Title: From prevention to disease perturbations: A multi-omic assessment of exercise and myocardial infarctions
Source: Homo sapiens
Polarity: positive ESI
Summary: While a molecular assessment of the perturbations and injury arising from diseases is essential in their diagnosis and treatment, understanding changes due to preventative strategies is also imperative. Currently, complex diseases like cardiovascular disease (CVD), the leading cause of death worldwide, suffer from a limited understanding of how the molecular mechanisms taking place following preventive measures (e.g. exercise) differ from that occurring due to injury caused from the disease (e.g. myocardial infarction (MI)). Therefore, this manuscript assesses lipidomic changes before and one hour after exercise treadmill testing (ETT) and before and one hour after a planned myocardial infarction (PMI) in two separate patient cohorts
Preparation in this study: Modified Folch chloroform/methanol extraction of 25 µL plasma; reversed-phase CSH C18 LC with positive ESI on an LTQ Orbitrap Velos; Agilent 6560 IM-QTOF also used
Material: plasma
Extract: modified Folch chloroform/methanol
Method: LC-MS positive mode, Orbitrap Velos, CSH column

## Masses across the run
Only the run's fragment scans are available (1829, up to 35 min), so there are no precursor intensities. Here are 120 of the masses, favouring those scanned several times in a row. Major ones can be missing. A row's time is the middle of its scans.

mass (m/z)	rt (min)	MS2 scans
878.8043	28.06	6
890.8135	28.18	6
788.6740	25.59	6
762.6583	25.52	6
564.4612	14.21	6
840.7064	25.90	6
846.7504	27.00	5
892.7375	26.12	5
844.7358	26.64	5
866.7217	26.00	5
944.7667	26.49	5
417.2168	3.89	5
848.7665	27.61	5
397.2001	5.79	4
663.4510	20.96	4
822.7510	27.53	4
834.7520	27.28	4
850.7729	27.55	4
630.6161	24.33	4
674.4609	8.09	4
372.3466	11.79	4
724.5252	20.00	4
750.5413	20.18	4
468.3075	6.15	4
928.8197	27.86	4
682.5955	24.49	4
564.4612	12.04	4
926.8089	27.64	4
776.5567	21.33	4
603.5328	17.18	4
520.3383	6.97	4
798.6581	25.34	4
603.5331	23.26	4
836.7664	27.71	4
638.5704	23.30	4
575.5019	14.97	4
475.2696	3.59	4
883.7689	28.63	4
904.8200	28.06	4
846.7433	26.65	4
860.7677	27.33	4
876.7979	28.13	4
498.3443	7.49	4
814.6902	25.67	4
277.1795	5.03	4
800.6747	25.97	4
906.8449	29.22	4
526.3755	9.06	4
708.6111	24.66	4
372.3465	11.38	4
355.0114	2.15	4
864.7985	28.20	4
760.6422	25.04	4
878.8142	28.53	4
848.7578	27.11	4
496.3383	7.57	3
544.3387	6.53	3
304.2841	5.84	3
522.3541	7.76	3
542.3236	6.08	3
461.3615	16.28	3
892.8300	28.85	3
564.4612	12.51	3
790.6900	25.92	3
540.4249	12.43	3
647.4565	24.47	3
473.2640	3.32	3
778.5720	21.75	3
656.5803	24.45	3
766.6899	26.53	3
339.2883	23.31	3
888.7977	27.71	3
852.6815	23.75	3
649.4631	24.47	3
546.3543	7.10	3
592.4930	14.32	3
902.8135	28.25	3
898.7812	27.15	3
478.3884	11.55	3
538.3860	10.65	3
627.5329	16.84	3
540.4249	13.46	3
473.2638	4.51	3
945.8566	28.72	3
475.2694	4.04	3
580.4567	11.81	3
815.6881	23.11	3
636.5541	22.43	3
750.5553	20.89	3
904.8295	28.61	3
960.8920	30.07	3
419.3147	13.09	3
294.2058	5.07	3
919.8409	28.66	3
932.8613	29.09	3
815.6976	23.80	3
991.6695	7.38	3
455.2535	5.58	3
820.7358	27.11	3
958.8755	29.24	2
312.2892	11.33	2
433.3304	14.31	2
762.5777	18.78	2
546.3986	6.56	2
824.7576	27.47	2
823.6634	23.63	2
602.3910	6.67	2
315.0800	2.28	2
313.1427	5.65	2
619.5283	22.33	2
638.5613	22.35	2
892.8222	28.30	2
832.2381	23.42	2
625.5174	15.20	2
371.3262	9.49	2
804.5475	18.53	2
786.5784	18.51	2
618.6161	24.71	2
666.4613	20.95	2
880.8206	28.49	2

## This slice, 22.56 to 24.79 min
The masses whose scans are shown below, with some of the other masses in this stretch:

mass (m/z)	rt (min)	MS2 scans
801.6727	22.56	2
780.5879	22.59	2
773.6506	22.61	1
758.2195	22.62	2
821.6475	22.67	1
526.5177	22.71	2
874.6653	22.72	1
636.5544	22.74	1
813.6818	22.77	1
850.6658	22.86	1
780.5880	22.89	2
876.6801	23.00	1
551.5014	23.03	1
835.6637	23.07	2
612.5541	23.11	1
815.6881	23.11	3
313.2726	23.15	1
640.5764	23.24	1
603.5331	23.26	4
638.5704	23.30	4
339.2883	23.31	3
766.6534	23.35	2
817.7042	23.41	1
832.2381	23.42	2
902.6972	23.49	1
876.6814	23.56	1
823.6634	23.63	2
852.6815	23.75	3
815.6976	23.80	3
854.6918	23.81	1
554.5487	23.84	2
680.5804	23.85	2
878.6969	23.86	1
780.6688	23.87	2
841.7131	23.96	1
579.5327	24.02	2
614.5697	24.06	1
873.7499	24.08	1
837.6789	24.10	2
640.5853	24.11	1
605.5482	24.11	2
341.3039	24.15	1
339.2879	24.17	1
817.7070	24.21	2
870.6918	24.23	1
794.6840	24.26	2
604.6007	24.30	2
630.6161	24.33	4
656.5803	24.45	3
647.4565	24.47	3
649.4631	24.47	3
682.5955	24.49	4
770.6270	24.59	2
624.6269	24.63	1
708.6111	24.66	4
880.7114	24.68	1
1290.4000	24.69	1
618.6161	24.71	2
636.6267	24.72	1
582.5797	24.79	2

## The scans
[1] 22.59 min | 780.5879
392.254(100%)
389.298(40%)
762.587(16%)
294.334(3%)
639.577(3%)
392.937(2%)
Likely formula C45H82NO7P ([M+H]+, ion C45H83NO7P+).
Peak assignments: m/z 392.254 C19H39NO5P+

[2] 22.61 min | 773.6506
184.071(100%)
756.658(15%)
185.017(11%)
The ion is C44H90N2O6P+.

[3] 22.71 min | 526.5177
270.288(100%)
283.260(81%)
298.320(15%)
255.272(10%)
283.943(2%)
The ion is C33H68NO3+. A better scan would help confirm this.

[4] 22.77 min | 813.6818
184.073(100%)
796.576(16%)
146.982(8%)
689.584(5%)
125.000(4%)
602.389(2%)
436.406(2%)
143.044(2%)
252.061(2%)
[M+H]+ of SM 42:2;O2, C47H93N2O6P.
Peak assignments: m/z 689.584 C40H82O6P+; m/z 184.073 C5H15NO4P+

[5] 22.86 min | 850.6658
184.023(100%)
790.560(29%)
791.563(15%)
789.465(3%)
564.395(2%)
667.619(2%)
Ion formula probably C50H93NO7P+. A better scan would help confirm this.

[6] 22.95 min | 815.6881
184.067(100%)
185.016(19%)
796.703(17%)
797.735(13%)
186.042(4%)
Ion formula probably C47H94N2O6P+. The selected precursor is its M+2 isotope peak.

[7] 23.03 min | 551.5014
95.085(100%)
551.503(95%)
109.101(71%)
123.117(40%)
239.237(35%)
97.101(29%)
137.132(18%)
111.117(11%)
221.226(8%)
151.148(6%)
The ion is C35H67O4+. Class: Glycerolipids.
Peak assignments: m/z 551.503 C35H67O4+ precursor; m/z 239.237 C16H31O+; m/z 221.226 C16H29+; m/z 151.148 C11H19+; m/z 137.132 C10H17+; m/z 123.117 C9H15+; m/z 111.117 C8H15+; m/z 109.101 C8H13+; m/z 97.101 C7H13+; m/z 95.085 C7H11+

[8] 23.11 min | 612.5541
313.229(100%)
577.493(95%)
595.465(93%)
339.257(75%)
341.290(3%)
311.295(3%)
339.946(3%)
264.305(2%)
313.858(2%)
Ion formula probably C37H74NO5+. A better scan would help confirm this. Much of the strong signal is not assigned to this ion.

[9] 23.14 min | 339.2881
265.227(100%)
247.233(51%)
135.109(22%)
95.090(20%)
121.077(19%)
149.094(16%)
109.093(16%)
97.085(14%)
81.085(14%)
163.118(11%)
The ion is C21H39O3+. A better scan would help confirm this. Much of the strong signal is not assigned to this ion.

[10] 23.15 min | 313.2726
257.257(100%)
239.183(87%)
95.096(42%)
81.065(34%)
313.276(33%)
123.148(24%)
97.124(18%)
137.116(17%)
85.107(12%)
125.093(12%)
The ion is C19H37O3+. A better scan would help confirm this. Much of the strong signal is not assigned to this ion.

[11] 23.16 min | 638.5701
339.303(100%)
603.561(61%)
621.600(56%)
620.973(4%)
The ion is C39H76NO5+. Class: Glycerolipids. A better scan would help confirm this.
Peak assignments: m/z 603.561 C39H73NO3+•; m/z 339.303 C25H39+

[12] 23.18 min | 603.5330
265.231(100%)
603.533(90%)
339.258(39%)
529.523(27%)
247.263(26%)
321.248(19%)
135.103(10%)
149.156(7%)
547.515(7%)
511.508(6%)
Ion formula probably C39H71O4+. A better scan would help confirm this. Much of the strong signal is not assigned to this ion.

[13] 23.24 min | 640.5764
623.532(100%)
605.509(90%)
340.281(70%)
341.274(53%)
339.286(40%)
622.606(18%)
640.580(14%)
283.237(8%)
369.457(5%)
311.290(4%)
Ion formula probably C39H76NO5+. The selected precursor is its M+2 isotope peak.

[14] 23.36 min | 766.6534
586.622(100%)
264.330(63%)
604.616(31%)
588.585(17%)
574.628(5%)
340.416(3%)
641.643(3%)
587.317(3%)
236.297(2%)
The ion is C46H88NO7+. A better scan would help confirm this.

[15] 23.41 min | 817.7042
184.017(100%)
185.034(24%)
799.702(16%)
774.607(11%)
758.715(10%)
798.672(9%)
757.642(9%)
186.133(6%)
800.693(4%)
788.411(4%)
Ion formula probably C47H96N2O6P+. The selected precursor is its M+2 isotope peak.

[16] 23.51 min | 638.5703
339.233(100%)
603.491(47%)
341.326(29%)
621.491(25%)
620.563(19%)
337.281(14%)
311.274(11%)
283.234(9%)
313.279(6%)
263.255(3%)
Ion formula probably C39H76NO5+.

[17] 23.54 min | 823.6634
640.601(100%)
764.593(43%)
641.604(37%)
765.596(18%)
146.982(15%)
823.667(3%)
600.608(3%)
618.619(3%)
Likely formula C46H93N2O6P ([M+Na]+, ion C46H93N2NaO6P+).
Peak assignments: m/z 823.667 C46H93N2NaO6P+ precursor; m/z 764.593 C43H84NNaO6P+; m/z 146.982 C2H5NaO4P+

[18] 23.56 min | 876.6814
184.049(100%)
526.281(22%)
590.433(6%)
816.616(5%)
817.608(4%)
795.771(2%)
Ion formula probably C52H95NO7P+. A better scan would help confirm this.
Peak assignments: m/z 590.433 C35H61NO4P+

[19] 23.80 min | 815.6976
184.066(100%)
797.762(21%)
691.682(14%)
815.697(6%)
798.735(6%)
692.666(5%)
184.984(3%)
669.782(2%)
Ion formula probably C47H96N2O6P+.

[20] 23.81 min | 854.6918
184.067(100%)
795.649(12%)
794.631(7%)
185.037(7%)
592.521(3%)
Ion formula probably C50H95NO7P+. The selected precursor is its M+2 isotope peak.

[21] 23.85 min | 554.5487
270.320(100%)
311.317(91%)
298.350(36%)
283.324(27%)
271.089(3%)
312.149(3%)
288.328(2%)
Ion formula probably C35H72NO3+. A better scan would help confirm this.

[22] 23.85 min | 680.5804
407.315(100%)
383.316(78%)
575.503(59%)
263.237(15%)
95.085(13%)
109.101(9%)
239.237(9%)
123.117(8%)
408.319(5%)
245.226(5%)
Likely formula C41H74O6 ([M+NH4]+, ion C41H78NO6+).
Peak assignments: m/z 575.503 C37H67O4+; m/z 407.315 C25H43O4+; m/z 383.316 C23H43O4+; m/z 263.237 C18H31O+; m/z 245.226 C18H29+; m/z 239.237 C16H31O+; m/z 123.117 C9H15+; m/z 109.101 C8H13+; m/z 95.085 C7H11+

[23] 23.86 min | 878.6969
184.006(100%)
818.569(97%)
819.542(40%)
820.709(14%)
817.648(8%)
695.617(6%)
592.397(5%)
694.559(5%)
Ion formula probably C52H97NO7P+. A better scan would help confirm this.

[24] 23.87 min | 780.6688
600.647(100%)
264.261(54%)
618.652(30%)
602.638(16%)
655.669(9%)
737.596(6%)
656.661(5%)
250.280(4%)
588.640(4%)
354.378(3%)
The ion is C47H90NO7+. A better scan would help confirm this.

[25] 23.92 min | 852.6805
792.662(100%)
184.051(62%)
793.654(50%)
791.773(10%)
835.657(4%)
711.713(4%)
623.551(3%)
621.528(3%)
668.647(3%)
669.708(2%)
Ion formula probably C50H95NO7P+. A better scan would help confirm this.
Peak assignments: m/z 792.662 C48H91NO5P+

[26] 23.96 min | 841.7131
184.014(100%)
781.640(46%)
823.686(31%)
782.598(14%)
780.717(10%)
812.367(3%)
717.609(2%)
Ion formula probably C49H98N2O6P+. A better scan would help confirm this.

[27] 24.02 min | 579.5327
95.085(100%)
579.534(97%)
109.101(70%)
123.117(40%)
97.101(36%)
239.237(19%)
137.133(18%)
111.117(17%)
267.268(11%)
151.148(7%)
Ion formula probably C37H71O4+.
Peak assignments: m/z 579.534 C37H71O4+ precursor; m/z 267.268 C18H35O+; m/z 239.237 C16H31O+; m/z 151.148 C11H19+; m/z 137.133 C10H17+; m/z 123.117 C9H15+; m/z 111.117 C8H15+; m/z 109.101 C8H13+; m/z 97.101 C7H13+; m/z 95.085 C7H11+

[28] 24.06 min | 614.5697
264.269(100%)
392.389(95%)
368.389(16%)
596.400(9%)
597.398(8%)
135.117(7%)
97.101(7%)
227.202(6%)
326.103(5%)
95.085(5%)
Ion formula probably C37H76NO5+.
Peak assignments: m/z 368.389 C24H50NO+; m/z 264.269 C18H34N+; m/z 135.117 C10H15+; m/z 97.101 C7H13+; m/z 95.085 C7H11+

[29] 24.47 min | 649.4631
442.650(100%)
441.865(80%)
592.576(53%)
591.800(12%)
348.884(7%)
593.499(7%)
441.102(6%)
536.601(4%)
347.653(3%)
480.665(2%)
The ion is C42H64O3P+. The selected precursor is its M+2 isotope peak.

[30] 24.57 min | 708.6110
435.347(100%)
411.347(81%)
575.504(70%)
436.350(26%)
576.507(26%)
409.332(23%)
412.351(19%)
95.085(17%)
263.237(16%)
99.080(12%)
Lipid: TG 40:2 (C43H78O6, [M+NH4]+).
Peak assignments: m/z 575.504 C37H67O4+; m/z 435.347 C27H47O4+; m/z 411.347 C25H47O4+; m/z 409.332 C25H45O4+; m/z 263.237 C18H31O+; m/z 99.080 C6H11O+; m/z 95.085 C7H11+

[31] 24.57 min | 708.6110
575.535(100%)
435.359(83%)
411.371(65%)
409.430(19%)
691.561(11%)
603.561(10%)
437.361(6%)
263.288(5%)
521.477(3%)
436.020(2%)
The ion is C43H82NO6+. A better scan would help confirm this.

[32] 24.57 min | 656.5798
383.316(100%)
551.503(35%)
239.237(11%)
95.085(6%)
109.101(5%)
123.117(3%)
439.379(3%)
Likely formula C39H74O6 ([M+NH4]+, ion C39H78NO6+).
Peak assignments: m/z 551.503 C35H67O4+; m/z 383.316 C23H43O4+; m/z 239.237 C16H31O+; m/z 109.101 C8H13+; m/z 95.085 C7H11+

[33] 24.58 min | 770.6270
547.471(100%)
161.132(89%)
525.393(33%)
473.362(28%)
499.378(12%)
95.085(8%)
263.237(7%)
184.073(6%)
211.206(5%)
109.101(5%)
Ion formula probably C48H84NO6+.
Peak assignments: m/z 547.471 C35H63O4+; m/z 525.393 C34H53O4+; m/z 499.378 C32H51O4+; m/z 473.362 C30H49O4+; m/z 263.237 C18H31O+; m/z 211.206 C14H27O+; m/z 161.132 C12H17+; m/z 109.101 C8H13+; m/z 95.085 C7H11+

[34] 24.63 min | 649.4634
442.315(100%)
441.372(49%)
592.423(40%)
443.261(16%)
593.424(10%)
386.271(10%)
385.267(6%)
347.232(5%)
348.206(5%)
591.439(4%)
Ion formula probably C42H64O3P+. The selected precursor is its M+2 isotope peak.

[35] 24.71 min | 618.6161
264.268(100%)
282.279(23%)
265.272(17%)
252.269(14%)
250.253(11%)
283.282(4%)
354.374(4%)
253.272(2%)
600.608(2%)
The ion is C41H80NO2+.
Peak assignments: m/z 282.279 C18H36NO+; m/z 264.268 C18H34N+; m/z 252.269 C17H34N+; m/z 250.253 C17H32N+

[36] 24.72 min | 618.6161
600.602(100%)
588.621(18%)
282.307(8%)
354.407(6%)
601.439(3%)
The ion is C41H80NO2+. A better scan would help confirm this.

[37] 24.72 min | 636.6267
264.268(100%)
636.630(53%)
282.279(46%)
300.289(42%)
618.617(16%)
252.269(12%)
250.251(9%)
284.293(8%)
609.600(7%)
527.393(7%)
ceramide; Cer 18:1;O2/23:0; C41H81NO3; [M+H]+.
Peak assignments: m/z 636.630 C41H82NO3+ precursor; m/z 618.617 C41H80NO2+; m/z 300.289 C18H38NO2+; m/z 284.293 C18H38NO+; m/z 282.279 C18H36NO+; m/z 264.268 C18H34N+; m/z 252.269 C17H34N+

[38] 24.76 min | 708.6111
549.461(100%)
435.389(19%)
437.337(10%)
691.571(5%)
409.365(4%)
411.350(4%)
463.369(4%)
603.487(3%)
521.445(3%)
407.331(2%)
The ion is C43H82NO6+. A better scan would help confirm this. Much of the strong signal is not assigned to this ion.

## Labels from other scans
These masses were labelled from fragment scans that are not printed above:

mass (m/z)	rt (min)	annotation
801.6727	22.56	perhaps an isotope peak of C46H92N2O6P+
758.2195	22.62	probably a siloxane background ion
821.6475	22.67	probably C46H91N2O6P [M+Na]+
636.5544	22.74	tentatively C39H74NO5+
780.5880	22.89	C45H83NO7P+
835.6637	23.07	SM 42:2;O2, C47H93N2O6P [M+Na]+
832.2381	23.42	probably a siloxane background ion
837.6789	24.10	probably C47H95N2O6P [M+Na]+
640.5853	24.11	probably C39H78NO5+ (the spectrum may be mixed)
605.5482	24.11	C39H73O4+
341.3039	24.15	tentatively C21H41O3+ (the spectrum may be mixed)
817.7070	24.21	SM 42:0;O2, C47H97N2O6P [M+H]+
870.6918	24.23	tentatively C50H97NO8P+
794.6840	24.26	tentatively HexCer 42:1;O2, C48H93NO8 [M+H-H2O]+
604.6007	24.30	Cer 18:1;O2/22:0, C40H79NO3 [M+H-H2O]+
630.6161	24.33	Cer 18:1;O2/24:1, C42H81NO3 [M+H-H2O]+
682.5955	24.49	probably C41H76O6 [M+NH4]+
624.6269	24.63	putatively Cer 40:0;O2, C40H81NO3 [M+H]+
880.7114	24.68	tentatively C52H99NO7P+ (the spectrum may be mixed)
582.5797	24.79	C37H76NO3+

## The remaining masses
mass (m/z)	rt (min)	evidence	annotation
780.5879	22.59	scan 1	probably C45H82NO7P [M+H]+
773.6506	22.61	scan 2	probably C44H90N2O6P+
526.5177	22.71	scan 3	probably C33H68NO3+
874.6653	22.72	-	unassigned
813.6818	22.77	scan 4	SM 42:2;O2, C47H93N2O6P [M+H]+
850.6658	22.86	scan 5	tentatively C50H93NO7P+
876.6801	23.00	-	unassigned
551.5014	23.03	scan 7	C35H67O4+
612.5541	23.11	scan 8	tentatively C37H74NO5+ (the spectrum may be mixed)
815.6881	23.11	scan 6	perhaps an isotope peak of C47H94N2O6P+
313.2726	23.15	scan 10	probably C19H37O3+ (the spectrum may be mixed)
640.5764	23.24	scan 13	perhaps an isotope peak of C39H76NO5+
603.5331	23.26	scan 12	tentatively C39H71O4+ (the spectrum may be mixed)
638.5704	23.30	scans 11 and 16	probably C39H76NO5+
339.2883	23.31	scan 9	probably C21H39O3+ (the spectrum may be mixed)
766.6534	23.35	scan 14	probably C46H88NO7+
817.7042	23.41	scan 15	perhaps an isotope peak of C47H96N2O6P+
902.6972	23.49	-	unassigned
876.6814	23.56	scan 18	tentatively C52H95NO7P+
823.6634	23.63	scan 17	probably C46H93N2O6P [M+Na]+
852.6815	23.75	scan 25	tentatively C50H95NO7P+
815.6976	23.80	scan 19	tentatively C47H96N2O6P+
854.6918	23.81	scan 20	perhaps an isotope peak of C50H95NO7P+
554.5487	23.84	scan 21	tentatively C35H72NO3+
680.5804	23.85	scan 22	probably C41H74O6 [M+NH4]+
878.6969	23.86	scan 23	tentatively C52H97NO7P+
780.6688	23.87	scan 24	probably C47H90NO7+
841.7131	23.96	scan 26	tentatively C49H98N2O6P+
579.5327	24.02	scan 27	tentatively C37H71O4+
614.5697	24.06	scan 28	tentatively C37H76NO5+
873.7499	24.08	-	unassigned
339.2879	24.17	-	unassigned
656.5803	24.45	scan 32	probably C39H74O6 [M+NH4]+
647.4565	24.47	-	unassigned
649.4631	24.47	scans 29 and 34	perhaps an isotope peak of C42H64O3P+
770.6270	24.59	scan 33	tentatively C48H84NO6+
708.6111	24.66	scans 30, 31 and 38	TG 40:2, C43H78O6 [M+NH4]+
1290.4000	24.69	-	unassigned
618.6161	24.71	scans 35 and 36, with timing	probably [M+H-H2O]+ of the molecule that gives 636.6267 (Cer 18:1;O2/23:0)
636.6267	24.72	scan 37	Cer 18:1;O2/23:0, C41H81NO3 [M+H]+

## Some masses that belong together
- At 24.72 min, 2 masses probably come from one molecule, Cer 18:1;O2/23:0 (C41H81NO3): 636.6267 [M+H]+ and 618.6161 [M+H-H2O]+.